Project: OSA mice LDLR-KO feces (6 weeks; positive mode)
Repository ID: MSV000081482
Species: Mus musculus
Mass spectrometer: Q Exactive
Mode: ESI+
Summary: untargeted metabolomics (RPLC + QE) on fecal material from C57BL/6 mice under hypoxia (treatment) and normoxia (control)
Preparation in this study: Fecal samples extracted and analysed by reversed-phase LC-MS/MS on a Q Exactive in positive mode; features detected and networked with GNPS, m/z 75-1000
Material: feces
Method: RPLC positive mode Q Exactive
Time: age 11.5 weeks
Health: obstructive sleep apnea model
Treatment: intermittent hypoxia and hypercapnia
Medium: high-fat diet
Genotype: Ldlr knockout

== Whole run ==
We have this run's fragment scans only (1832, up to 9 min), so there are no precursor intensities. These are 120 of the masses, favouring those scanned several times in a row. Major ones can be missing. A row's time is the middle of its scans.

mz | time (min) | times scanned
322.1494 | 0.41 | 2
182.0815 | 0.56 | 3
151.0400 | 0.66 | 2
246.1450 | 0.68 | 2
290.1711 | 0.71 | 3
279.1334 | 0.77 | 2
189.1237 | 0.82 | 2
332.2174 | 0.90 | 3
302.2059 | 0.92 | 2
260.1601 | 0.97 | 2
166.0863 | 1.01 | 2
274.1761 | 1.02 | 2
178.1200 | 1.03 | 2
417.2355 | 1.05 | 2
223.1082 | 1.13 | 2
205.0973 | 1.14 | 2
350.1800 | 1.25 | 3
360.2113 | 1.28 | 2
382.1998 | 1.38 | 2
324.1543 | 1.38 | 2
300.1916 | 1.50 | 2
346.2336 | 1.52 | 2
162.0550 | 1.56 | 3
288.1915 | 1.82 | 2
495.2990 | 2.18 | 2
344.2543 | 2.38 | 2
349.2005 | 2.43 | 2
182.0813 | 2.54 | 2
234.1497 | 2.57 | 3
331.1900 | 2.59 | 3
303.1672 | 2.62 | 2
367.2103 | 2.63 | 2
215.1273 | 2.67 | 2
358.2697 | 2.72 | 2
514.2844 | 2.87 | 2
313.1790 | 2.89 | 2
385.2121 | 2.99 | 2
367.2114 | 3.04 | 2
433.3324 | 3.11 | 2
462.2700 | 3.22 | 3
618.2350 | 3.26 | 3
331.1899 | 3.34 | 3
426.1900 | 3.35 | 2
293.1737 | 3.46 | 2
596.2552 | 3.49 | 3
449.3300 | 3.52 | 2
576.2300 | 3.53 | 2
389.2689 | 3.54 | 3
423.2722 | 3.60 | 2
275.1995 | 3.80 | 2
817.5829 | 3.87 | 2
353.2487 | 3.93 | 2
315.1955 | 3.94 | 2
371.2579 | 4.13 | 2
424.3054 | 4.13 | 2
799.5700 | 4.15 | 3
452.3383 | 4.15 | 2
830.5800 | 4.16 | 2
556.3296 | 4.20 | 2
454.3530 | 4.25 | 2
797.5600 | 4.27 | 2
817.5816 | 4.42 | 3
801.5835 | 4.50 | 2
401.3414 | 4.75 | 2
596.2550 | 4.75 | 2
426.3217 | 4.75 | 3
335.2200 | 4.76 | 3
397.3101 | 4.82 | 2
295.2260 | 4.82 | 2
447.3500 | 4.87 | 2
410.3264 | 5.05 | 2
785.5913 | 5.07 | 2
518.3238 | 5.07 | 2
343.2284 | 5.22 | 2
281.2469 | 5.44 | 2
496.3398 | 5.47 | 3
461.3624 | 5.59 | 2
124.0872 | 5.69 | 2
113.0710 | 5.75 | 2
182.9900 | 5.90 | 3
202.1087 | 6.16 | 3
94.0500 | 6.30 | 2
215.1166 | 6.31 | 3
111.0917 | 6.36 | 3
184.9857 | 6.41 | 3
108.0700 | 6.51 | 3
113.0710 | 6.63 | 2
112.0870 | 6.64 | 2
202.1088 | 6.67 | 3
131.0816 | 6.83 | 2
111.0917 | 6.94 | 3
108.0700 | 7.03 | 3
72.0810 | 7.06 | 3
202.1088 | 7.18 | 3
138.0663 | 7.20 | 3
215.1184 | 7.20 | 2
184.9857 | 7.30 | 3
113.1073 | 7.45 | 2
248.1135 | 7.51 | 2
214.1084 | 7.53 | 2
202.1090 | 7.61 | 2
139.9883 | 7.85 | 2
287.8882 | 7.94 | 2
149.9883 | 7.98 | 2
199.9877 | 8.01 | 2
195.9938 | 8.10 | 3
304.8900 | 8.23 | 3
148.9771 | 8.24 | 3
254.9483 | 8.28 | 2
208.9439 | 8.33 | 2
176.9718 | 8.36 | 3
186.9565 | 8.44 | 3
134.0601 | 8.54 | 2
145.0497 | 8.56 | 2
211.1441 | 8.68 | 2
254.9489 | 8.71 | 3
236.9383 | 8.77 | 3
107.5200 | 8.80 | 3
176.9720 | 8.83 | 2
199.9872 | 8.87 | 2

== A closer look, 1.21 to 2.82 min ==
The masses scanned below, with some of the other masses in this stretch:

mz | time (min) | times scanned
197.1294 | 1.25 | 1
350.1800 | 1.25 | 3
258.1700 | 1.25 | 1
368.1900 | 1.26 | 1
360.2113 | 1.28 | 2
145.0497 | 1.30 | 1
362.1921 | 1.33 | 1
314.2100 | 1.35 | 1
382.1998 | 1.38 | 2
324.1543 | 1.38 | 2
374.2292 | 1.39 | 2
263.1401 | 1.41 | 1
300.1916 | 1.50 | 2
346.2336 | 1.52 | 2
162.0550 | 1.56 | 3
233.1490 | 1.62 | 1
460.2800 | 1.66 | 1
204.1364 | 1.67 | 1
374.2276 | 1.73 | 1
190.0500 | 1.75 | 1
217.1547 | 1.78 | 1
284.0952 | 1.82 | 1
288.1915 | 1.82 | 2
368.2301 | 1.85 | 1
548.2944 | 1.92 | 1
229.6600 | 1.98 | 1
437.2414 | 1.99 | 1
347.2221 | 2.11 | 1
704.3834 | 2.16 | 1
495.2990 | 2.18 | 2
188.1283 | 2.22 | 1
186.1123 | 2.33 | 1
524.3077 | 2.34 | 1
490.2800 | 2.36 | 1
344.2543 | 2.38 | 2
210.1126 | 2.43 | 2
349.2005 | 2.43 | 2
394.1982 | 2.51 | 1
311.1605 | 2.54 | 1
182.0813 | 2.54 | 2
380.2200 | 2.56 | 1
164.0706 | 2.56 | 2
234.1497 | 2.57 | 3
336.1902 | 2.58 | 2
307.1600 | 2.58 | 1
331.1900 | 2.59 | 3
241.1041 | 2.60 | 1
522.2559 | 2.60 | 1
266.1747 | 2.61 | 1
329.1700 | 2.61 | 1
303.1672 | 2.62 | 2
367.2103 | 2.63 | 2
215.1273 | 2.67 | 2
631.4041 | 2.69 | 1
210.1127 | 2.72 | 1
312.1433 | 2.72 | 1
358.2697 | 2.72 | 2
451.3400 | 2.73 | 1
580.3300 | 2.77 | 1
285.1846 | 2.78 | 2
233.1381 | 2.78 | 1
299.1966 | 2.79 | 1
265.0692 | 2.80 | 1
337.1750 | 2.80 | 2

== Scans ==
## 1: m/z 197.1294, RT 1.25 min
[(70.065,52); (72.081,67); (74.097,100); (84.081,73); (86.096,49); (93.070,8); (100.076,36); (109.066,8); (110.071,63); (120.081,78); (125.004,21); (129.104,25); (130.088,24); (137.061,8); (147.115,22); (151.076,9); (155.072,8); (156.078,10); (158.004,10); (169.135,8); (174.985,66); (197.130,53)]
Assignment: Ion C10H17N2O2+, likely [M+H]+ of C10H16N2O2; structure open. Estimated probability 0.73.
Peak assignments: 197.130: precursor | 151.076: C9H11O2+ loss of CH6N2 | 120.081: C8H10N+ loss of C2H7NO2 | 100.076: C5H10NO+ loss of C5H7NO | 93.070: C7H9+ loss of C3H8N2O2 | 86.096: C5H12N+ loss of C5H5NO2 | 84.081: C5H10N+ loss of C5H7NO2 | 74.097: C4H12N+ loss of C6H5NO2 | 72.081: C4H10N+ loss of C6H7NO2 | 70.065: C4H8N+ loss of C6H9NO2

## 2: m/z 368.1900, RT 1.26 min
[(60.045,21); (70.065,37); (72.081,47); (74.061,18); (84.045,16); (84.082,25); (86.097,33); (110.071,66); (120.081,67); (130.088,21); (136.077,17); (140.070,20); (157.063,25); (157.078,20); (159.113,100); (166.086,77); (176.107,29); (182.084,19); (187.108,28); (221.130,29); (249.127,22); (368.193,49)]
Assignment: Best ion formula, uncertain: C15H30NO9+. Another ion of the same compound would help confirm this. Estimated probability 0.70.
Peak assignments: 368.193: precursor | 176.107: C11H14NO+ | 166.086: C9H12NO2+ | 140.070: C7H10NO2+ | 120.081: C8H10N+ | 86.097: C5H12N+ | 84.082: C5H10N+ | 84.045: C4H6NO+ | 74.061: C3H8NO+ | 72.081: C4H10N+ | 70.065: C4H8N+ | 60.045: C2H6NO+

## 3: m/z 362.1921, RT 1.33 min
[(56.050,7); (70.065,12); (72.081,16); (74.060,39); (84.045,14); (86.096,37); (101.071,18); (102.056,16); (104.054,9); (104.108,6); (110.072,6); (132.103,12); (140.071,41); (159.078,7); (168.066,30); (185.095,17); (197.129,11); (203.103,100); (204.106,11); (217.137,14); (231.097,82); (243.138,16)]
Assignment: Ion C15H28N3O7+, likely [M+H]+ of C15H27N3O7; structure open. Estimated probability 0.97. Class: Polypeptides.
Peak assignments: 231.097: C9H15N2O5+ loss of C6H13NO2 | 203.103: C8H15N2O4+ loss of C7H13NO3 | 197.129: C10H17N2O2+ loss of C5H11NO5 | 168.066: C8H10NO3+ loss of C7H18N2O4 | 140.071: C7H10NO2+ | 132.103: C6H14NO2+ | 104.108: C5H14NO+ | 102.056: C4H8NO2+ | 101.071: C4H9N2O+ | 86.096: C5H12N+ | 84.045: C4H6NO+ | 74.060: C3H8NO+ | 72.081: C4H10N+ | 70.065: C4H8N+ | 56.050: C3H6N+
Possible structures for C15H27N3O7 [M+H]+ (probability): Thr-Glu-Leu, CC(C)CC(NC(=O)C(CCC(=O)O)NC(=O)C(N)C(C)O)C(=O)O (0.25) | Thr-Glu-Ile, CCC(C)C(NC(=O)C(CCC(=O)O)NC(=O)C(N)C(C)O)C(=O)O (0.09) | not listed (0.66)

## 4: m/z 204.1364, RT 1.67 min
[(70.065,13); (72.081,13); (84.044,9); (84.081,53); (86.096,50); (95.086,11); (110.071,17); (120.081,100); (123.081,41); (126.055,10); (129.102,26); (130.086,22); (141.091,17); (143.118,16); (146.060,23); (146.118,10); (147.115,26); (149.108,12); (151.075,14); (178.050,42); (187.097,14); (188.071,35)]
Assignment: Best ion formula, uncertain: C13H18NO+. May be an in-source fragment. Estimated probability 0.69.
Peak assignments: 146.060: C9H8NO+ loss of C4H10 | 123.081: C8H11O+ loss of C5H7N | 120.081: C8H10N+ loss of C5H8O | 95.086: C7H11+ loss of C6H7NO | 86.096: C5H12N+ loss of C8H6O | 84.081: C5H10N+ loss of C8H8O | 84.044: C4H6NO+ loss of C9H12 | 72.081: C4H10N+ loss of C9H8O | 70.065: C4H8N+ loss of C9H10O

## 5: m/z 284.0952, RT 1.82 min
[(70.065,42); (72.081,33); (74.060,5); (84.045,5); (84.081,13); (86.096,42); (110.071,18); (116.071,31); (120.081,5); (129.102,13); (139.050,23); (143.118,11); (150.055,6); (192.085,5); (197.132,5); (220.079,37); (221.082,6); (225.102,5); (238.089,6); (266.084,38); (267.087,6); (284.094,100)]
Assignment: [M+H]+ of C13H17NO4S; best candidate, uncertain: O=C(O)C(CCS)NC(Cc1ccccc1)C(=O)O. Estimated probability 0.67.
Peak assignments: 284.094: precursor | 266.084: C13H16NO3S+ loss of H2O | 238.089: C12H16NO2S+ loss of CH2O2 | 220.079: C12H14NOS+ loss of CH2O2 + H2O | 192.085: C11H14NS+ loss of C2H4O4 | 150.055: C8H8NO2+ loss of C5H10O2S | 120.081: C8H10N+ loss of C5H8O4S | 116.071: C5H10NO2+ loss of C8H8O2S | 86.096: C5H12N+ loss of C8H6O4S | 84.081: C5H10N+ | 84.045: C4H6NO+ | 74.060: C3H8NO+ | 72.081: C4H10N+ | 70.065: C4H8N+
Possible structures for C13H17NO4S [M+H]+ (probability): O=C(O)C(CCS)NC(Cc1ccccc1)C(=O)O (0.67) | not listed (0.33)

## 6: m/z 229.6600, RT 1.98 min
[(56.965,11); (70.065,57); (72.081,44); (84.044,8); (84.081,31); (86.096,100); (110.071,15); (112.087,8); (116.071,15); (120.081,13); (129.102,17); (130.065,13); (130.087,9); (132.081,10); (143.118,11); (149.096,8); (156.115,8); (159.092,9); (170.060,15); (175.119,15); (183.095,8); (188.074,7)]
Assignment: No formula scored well. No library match.

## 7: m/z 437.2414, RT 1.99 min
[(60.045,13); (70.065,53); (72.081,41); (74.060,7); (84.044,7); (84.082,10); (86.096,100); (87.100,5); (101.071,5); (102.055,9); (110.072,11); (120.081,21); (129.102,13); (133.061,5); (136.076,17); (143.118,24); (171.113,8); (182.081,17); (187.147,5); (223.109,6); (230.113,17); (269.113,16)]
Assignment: Low-mass fragments fit 120.081 C8H10N+, 102.055 C4H8NO2+, 86.096 C5H12N+, 84.082 C5H10N+, 84.044 C4H6NO+, 74.060 C3H8NO+, 72.081 C4H10N+, 70.065 C4H8N+, 60.045 C2H6NO+. Often a marker: 120.081 (phenylalanine immonium), 86.096 (leucine or isoleucine immonium), 70.065 (proline immonium); isomers are possible. No formula scored well. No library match.

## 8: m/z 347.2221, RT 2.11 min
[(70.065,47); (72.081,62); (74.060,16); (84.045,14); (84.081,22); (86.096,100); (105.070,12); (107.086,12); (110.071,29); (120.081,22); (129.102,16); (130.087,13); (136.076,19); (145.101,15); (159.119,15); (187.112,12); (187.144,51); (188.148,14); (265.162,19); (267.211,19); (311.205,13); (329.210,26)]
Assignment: Neutral losses: H2O to 329.210. Low-mass fragments fit 145.101 C11H13+, 120.081 C8H10N+, 107.086 C8H11+, 105.070 C8H9+, 86.096 C5H12N+, 84.081 C5H10N+, 84.045 C4H6NO+, 74.060 C3H8NO+, 72.081 C4H10N+, 70.065 C4H8N+. Often a marker: 120.081 (phenylalanine immonium), 86.096 (leucine or isoleucine immonium), 84.081 (lysine or pipecolate immonium); isomers are possible. No formula scored well. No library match.

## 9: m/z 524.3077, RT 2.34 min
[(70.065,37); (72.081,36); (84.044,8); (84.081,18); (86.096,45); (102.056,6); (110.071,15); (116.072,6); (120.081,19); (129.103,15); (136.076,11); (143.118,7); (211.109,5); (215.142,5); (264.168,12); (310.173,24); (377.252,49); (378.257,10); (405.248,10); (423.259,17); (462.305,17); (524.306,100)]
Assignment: Ion C23H43N5NaO7+, likely [M+Na]+ of C23H43N5O7; structure open. Estimated probability 0.88. Class: Carboxylic acids and derivatives. Another ion of the same compound would help confirm this.
Peak assignments: 524.306: precursor | 462.305: C22H41N5NaO4+ loss of CH2O3 | 143.118: C7H15N2O+ | 136.076: C8H10NO+ | 129.103: C6H13N2O+ | 120.081: C8H10N+ | 116.072: C5H10NO2+ | 110.071: C5H8N3+ | 102.056: C4H8NO2+ | 86.096: C5H12N+ | 84.081: C5H10N+ | 84.044: C4H6NO+ | 72.081: C4H10N+ | 70.065: C4H8N+

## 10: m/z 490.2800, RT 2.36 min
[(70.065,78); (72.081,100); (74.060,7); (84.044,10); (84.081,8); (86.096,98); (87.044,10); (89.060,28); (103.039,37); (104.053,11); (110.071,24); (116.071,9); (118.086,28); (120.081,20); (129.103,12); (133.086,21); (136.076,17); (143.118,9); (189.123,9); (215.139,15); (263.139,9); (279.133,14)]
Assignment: Low-mass fragments fit 120.081 C8H10N+, 118.086 C5H12NO2+, 116.071 C5H10NO2+, 103.039 C4H7O3+, 89.060 C4H9O2+, 87.044 C4H7O2+, 86.096 C5H12N+, 84.081 C5H10N+, 84.044 C4H6NO+, 74.060 C3H8NO+, 72.081 C4H10N+, 70.065 C4H8N+. Often a marker: 120.081 (phenylalanine immonium), 89.060 (polyethylene glycol unit), 86.096 (leucine or isoleucine immonium); isomers are possible. No formula scored well. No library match.

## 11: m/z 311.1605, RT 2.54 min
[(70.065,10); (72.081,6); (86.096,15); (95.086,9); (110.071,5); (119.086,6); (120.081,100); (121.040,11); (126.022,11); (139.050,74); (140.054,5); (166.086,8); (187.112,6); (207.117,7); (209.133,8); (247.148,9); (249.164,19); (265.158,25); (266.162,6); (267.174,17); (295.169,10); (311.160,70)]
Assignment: Best ion formula, uncertain: C15H23N2O5+. This spectrum alone may not be enough to confirm it. Estimated probability 0.55.
Peak assignments: 311.160: precursor | 187.112: C13H15O+ loss of C2H8N2O4 | 166.086: C9H12NO2+ loss of C6H11NO3 | 139.050: C6H7N2O2+ loss of C9H16O3 | 121.040: C6H5N2O+ loss of C9H18O4 | 120.081: C8H10N+ loss of C7H13NO5 | 119.086: C9H11+ loss of C6H12N2O5 | 95.086: C7H11+ | 86.096: C5H12N+ | 72.081: C4H10N+ | 70.065: C4H8N+

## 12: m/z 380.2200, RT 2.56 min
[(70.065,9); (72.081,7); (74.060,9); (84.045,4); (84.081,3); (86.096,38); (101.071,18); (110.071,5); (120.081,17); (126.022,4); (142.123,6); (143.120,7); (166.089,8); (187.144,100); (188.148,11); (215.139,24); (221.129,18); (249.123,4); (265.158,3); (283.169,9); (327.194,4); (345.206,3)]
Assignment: Ion C19H30N3O5+, likely [M+H]+ of C19H29N3O5; structure open. Estimated probability 0.96. Class: Polypeptides.
Peak assignments: 221.129: C12H17N2O2+ loss of C7H13NO3 | 215.139: C10H19N2O3+ loss of C9H11NO2 | 187.144: C9H19N2O2+ loss of C10H11NO3 | 142.123: C8H16NO+ | 120.081: C8H10N+ | 110.071: C5H8N3+ | 101.071: C4H9N2O+ | 86.096: C5H12N+ | 84.045: C4H6NO+ | 74.060: C3H8NO+ | 72.081: C4H10N+ | 70.065: C4H8N+
Possible structures for C19H29N3O5 [M+H]+ (probability): Thr-Ile-Phe, CCC(C)C(NC(=O)C(N)C(C)O)C(=O)NC(Cc1ccccc1)C(=O)O (0.44) | Thr-Leu-Phe, CC(C)CC(NC(=O)C(N)C(C)O)C(=O)NC(Cc1ccccc1)C(=O)O (0.07) | not listed (0.49)

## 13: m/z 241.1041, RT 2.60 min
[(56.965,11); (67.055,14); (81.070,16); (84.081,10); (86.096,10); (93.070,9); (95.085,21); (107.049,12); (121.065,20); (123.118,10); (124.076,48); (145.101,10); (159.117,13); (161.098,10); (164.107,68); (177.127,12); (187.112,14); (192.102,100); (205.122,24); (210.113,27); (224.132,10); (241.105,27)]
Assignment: Low-mass fragments fit 95.085 C7H11+, 86.096 C5H12N+, 84.081 C5H10N+, 81.070 C6H9+, 67.055 C5H7+. No formula scored well. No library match.

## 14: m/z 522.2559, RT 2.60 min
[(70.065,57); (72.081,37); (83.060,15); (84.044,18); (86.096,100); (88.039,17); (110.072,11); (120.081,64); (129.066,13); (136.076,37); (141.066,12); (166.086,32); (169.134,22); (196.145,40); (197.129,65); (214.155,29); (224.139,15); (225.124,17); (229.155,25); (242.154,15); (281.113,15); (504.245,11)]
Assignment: Ion C24H36N5O8+, likely [M+H]+ of C24H35N5O8; structure open. Estimated probability 0.93. Class: Polypeptides.
Peak assignments: 504.245: C24H34N5O7+ loss of H2O | 281.113: C13H17N2O5+ | 242.154: C16H20NO+ | 229.155: C11H21N2O3+ | 225.124: C11H17N2O3+ | 224.139: C11H18N3O2+ | 214.155: C10H20N3O2+ | 197.129: C10H17N2O2+ | 196.145: C10H18N3O+ | 169.134: C9H17N2O+ | 166.086: C9H12NO2+ | 141.066: C6H9N2O2+ | 136.076: C8H10NO+ | 129.066: C5H9N2O2+ | 120.081: C8H10N+ | 110.072: C5H8N3+ | 88.039: C3H6NO2+ | 86.096: C5H12N+ | 84.044: C4H6NO+ | 83.060: C4H7N2+ | 72.081: C4H10N+ | 70.065: C4H8N+
Possible structures for C24H35N5O8 [M+H]+ (probability): CC(C)CC(NC(=O)C(N)CCC(N)=O)C(=O)NC(CC(=O)O)C(=O)NC(Cc1ccccc1)C(=O)O (in silico) (0.15) | CCC(C)C(NC(=O)C(N)CCC(N)=O)C(=O)NC(CC(=O)O)C(=O)NC(Cc1ccccc1)C(=O)O (in silico) (0.05) | not listed (0.80)

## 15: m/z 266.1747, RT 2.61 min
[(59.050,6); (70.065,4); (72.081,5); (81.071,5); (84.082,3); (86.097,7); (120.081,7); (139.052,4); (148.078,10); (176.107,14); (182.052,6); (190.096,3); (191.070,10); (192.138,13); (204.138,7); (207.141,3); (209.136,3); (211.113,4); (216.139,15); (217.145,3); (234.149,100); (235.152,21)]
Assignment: Ion C15H24NO3+, likely [M+H]+ of C15H23NO3; structure open. Estimated probability 0.89.
Peak assignments: 234.149: C14H20NO2+ loss of CH4O | 216.139: C14H18NO+ | 204.138: C13H18NO+ loss of C2H6O2 | 192.138: C12H18NO+ loss of C3H6O2 | 176.107: C11H14NO+ loss of C4H10O2 | 120.081: C8H10N+ loss of C7H14O3 | 86.097: C5H12N+ loss of C10H12O3 | 81.071: C6H9+ loss of C9H15NO3 | 72.081: C4H10N+ loss of C11H14O3 | 70.065: C4H8N+ loss of C11H16O3 | 59.050: C3H7O+

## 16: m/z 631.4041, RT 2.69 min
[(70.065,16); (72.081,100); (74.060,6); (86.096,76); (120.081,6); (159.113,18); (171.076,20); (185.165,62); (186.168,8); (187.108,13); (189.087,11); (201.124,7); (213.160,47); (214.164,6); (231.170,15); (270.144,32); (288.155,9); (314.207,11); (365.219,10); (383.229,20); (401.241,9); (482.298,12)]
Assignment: Tentatively CC(C)CC(N)C(=O)NC(C(=O)NC(C(=O)NC(C(=O)NC(CO)C(=O)NC(CC(C)C)C(=O)O)C(C)C)C(C)O)C(C)C or a related isomer (C29H54N6O9, [M+H]+). Estimated probability 0.51.
Peak assignments: 401.241: C18H33N4O6+ | 314.207: C15H28N3O4+ | 288.155: C12H22N3O5+ | 270.144: C12H20N3O4+ | 231.170: C11H23N2O3+ | 213.160: C11H21N2O2+ | 201.124: C9H17N2O3+ | 187.108: C8H15N2O3+ | 185.165: C10H21N2O+ | 171.076: C7H11N2O3+ | 159.113: C7H15N2O2+ | 120.081: C8H10N+ | 86.096: C5H12N+ | 74.060: C3H8NO+ | 72.081: C4H10N+ | 70.065: C4H8N+

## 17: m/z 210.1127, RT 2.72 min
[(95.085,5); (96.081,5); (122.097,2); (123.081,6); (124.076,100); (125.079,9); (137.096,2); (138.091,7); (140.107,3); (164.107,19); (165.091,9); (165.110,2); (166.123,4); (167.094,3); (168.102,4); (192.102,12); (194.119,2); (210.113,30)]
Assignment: Ion C11H16NO3+, likely [M+H]+ of C11H15NO3; structure open. Estimated probability 0.78.
Peak assignments: 210.113: precursor | 192.102: C11H14NO2+ loss of H2O | 165.091: C10H13O2+ loss of CH3NO | 164.107: C10H14NO+ loss of CH2O2 | 138.091: C8H12NO+ loss of C3H4O2 | 124.076: C7H10NO+ loss of C4H6O2 | 123.081: C8H11O+ loss of C3H5NO2 | 96.081: C6H10N+ loss of C5H6O3 | 95.085: C7H11+ loss of C4H5NO3

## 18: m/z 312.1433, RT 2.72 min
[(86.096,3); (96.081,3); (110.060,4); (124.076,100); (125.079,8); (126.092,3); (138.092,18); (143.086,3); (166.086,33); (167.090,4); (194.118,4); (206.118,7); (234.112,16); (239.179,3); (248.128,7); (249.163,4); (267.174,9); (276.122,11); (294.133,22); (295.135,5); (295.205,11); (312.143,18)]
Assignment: Ion formula C15H22NO6+; adduct and structure open. Estimated probability 0.99.
Peak assignments: 312.143: precursor | 294.133: C15H20NO5+ loss of H2O | 276.122: C15H18NO4+ loss of 2 H2O | 248.128: C14H18NO3+ loss of CH2O2 + H2O | 234.112: C13H16NO3+ loss of C2H6O3 | 206.118: C12H16NO2+ loss of C3H6O4 | 166.086: C9H12NO2+ loss of C6H10O4 | 138.092: C8H12NO+ loss of C7H10O5 | 124.076: C7H10NO+ loss of C8H12O5 | 110.060: C6H8NO+

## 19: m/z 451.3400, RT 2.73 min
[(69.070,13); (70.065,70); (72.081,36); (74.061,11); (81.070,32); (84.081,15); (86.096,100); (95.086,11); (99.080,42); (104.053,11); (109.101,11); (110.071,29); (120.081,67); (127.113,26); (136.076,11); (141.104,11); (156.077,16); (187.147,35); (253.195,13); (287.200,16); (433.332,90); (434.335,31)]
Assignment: Neutral losses: H2O to 433.332. Low-mass fragments fit 120.081 C8H10N+, 109.101 C8H13+, 95.086 C7H11+, 86.096 C5H12N+, 84.081 C5H10N+, 81.070 C6H9+, 74.061 C3H8NO+, 72.081 C4H10N+, 70.065 C4H8N+, 69.070 C5H9+. Often a marker: 120.081 (phenylalanine immonium), 86.096 (leucine or isoleucine immonium), 70.065 (proline immonium); isomers are possible. No formula scored well. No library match.

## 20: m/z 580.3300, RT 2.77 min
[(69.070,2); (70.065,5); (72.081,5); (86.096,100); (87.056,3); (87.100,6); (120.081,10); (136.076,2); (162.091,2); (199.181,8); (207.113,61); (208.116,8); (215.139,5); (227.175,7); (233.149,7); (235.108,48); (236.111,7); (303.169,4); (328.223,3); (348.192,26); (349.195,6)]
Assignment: Ion C28H46N5O8+, likely [M+H]+ of C28H45N5O8; structure open. Estimated probability 0.95.
Peak assignments: 348.192: C18H26N3O4+ | 303.169: C17H23N2O3+ | 235.108: C12H15N2O3+ | 233.149: C10H21N2O4+ | 227.175: C12H23N2O2+ | 215.139: C10H19N2O3+ | 207.113: C11H15N2O2+ | 199.181: C11H23N2O+ | 120.081: C8H10N+ | 86.096: C5H12N+ | 72.081: C4H10N+ | 70.065: C4H8N+

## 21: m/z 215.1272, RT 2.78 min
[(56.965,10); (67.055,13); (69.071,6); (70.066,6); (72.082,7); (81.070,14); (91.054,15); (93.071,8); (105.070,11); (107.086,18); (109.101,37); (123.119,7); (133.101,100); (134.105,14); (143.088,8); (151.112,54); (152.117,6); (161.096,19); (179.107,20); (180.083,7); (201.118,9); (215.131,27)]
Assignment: Ion formula C11H19O4+; adduct and structure open. Estimated probability 1.00.
Peak assignments: 179.107: C11H15O2+ loss of 2 H2O | 161.096: C11H13O+ loss of 3 H2O | 151.112: C10H15O+ loss of CH2O2 + H2O | 133.101: C10H13+ | 109.101: C8H13+ loss of C3H6O4 | 107.086: C8H11+ loss of C3H8O4 | 105.070: C8H9+ | 93.071: C7H9+ loss of C4H10O4 | 91.054: C7H7+ | 81.070: C6H9+ loss of C5H10O4 | 69.071: C5H9+ loss of C6H10O4 | 67.055: C5H7+ loss of C6H12O4

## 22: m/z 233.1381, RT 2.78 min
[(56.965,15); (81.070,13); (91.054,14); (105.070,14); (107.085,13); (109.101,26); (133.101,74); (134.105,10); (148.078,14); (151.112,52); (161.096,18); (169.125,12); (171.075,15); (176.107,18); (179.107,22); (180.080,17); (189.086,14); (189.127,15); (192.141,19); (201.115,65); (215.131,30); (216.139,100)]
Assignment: Best ion formula, uncertain: C11H21O5+.

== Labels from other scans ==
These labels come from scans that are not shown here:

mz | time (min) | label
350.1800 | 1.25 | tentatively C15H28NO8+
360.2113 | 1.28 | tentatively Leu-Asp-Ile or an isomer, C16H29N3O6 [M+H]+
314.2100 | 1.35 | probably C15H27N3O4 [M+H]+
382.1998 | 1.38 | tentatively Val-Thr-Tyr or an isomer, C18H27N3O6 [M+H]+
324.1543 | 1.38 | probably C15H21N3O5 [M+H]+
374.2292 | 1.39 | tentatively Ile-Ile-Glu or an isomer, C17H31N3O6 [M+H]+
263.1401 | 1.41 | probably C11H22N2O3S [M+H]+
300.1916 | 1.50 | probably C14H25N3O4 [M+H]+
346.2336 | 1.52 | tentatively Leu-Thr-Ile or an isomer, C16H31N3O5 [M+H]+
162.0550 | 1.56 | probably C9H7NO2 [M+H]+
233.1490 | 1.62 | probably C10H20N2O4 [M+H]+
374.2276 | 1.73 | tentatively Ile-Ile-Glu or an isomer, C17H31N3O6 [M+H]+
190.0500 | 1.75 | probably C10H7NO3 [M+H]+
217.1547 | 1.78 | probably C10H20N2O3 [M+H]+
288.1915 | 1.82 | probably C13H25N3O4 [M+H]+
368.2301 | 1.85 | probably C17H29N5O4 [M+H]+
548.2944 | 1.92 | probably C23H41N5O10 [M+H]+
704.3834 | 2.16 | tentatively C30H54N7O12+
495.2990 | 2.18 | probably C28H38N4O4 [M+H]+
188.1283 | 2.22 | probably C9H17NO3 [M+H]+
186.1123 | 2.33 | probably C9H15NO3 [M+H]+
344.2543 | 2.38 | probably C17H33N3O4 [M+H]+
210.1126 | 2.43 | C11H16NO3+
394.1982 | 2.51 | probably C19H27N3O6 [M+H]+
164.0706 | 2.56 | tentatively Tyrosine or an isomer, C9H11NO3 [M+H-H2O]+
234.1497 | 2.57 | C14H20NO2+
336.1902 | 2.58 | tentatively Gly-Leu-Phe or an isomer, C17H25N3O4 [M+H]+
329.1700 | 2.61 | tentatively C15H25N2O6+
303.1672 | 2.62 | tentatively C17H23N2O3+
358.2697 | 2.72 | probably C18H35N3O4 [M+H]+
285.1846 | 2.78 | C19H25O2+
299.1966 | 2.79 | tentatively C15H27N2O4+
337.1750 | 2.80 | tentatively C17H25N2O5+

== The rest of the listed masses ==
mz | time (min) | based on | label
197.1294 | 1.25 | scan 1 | probably C10H16N2O2 [M+H]+
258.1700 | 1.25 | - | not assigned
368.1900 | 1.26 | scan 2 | tentatively C15H30NO9+
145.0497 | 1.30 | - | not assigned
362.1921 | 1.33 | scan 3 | probably C15H27N3O7 [M+H]+
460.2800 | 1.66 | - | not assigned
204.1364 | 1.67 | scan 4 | tentatively C13H18NO+
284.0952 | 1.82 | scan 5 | tentatively O=C(O)C(CCS)NC(Cc1ccccc1)C(=O)O, C13H17NO4S [M+H]+
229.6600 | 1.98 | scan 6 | not assigned
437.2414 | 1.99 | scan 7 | not assigned
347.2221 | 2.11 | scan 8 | not assigned
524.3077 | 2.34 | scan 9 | probably C23H43N5O7 [M+Na]+
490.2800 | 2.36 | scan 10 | not assigned
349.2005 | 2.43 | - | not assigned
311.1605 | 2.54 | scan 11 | tentatively C15H23N2O5+
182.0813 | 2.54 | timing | probably [M+H]+ of the molecule that gives 164.0706 (tentatively Tyrosine or an isomer)
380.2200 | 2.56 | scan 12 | probably C19H29N3O5 [M+H]+
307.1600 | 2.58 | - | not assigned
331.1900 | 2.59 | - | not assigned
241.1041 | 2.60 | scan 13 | not assigned
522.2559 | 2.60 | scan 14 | probably C24H35N5O8 [M+H]+
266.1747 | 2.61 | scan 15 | probably C15H23NO3 [M+H]+
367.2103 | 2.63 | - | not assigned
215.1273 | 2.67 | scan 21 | C11H19O4+
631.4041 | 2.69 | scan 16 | tentatively CC(C)CC(N)C(=O)NC(C(=O)NC(C(=O)NC(C(=O)NC(CO)C(=O)NC(CC(C)C)C(=O)O)C(C)C)C(C)O)C(C)C or an isomer, C29H54N6O9 [M+H]+
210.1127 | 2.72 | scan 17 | probably C11H15NO3 [M+H]+
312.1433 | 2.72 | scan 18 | C15H22NO6+
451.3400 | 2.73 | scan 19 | not assigned
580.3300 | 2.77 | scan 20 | probably C28H45N5O8 [M+H]+
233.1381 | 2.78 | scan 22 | tentatively C11H21O5+
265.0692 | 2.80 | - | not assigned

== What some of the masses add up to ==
- At 2.56 min, 2 masses probably come from one molecule, tentatively Tyrosine or an isomer (C9H11NO3): 164.0706 [M+H-H2O]+ and 182.0813 [M+H]+.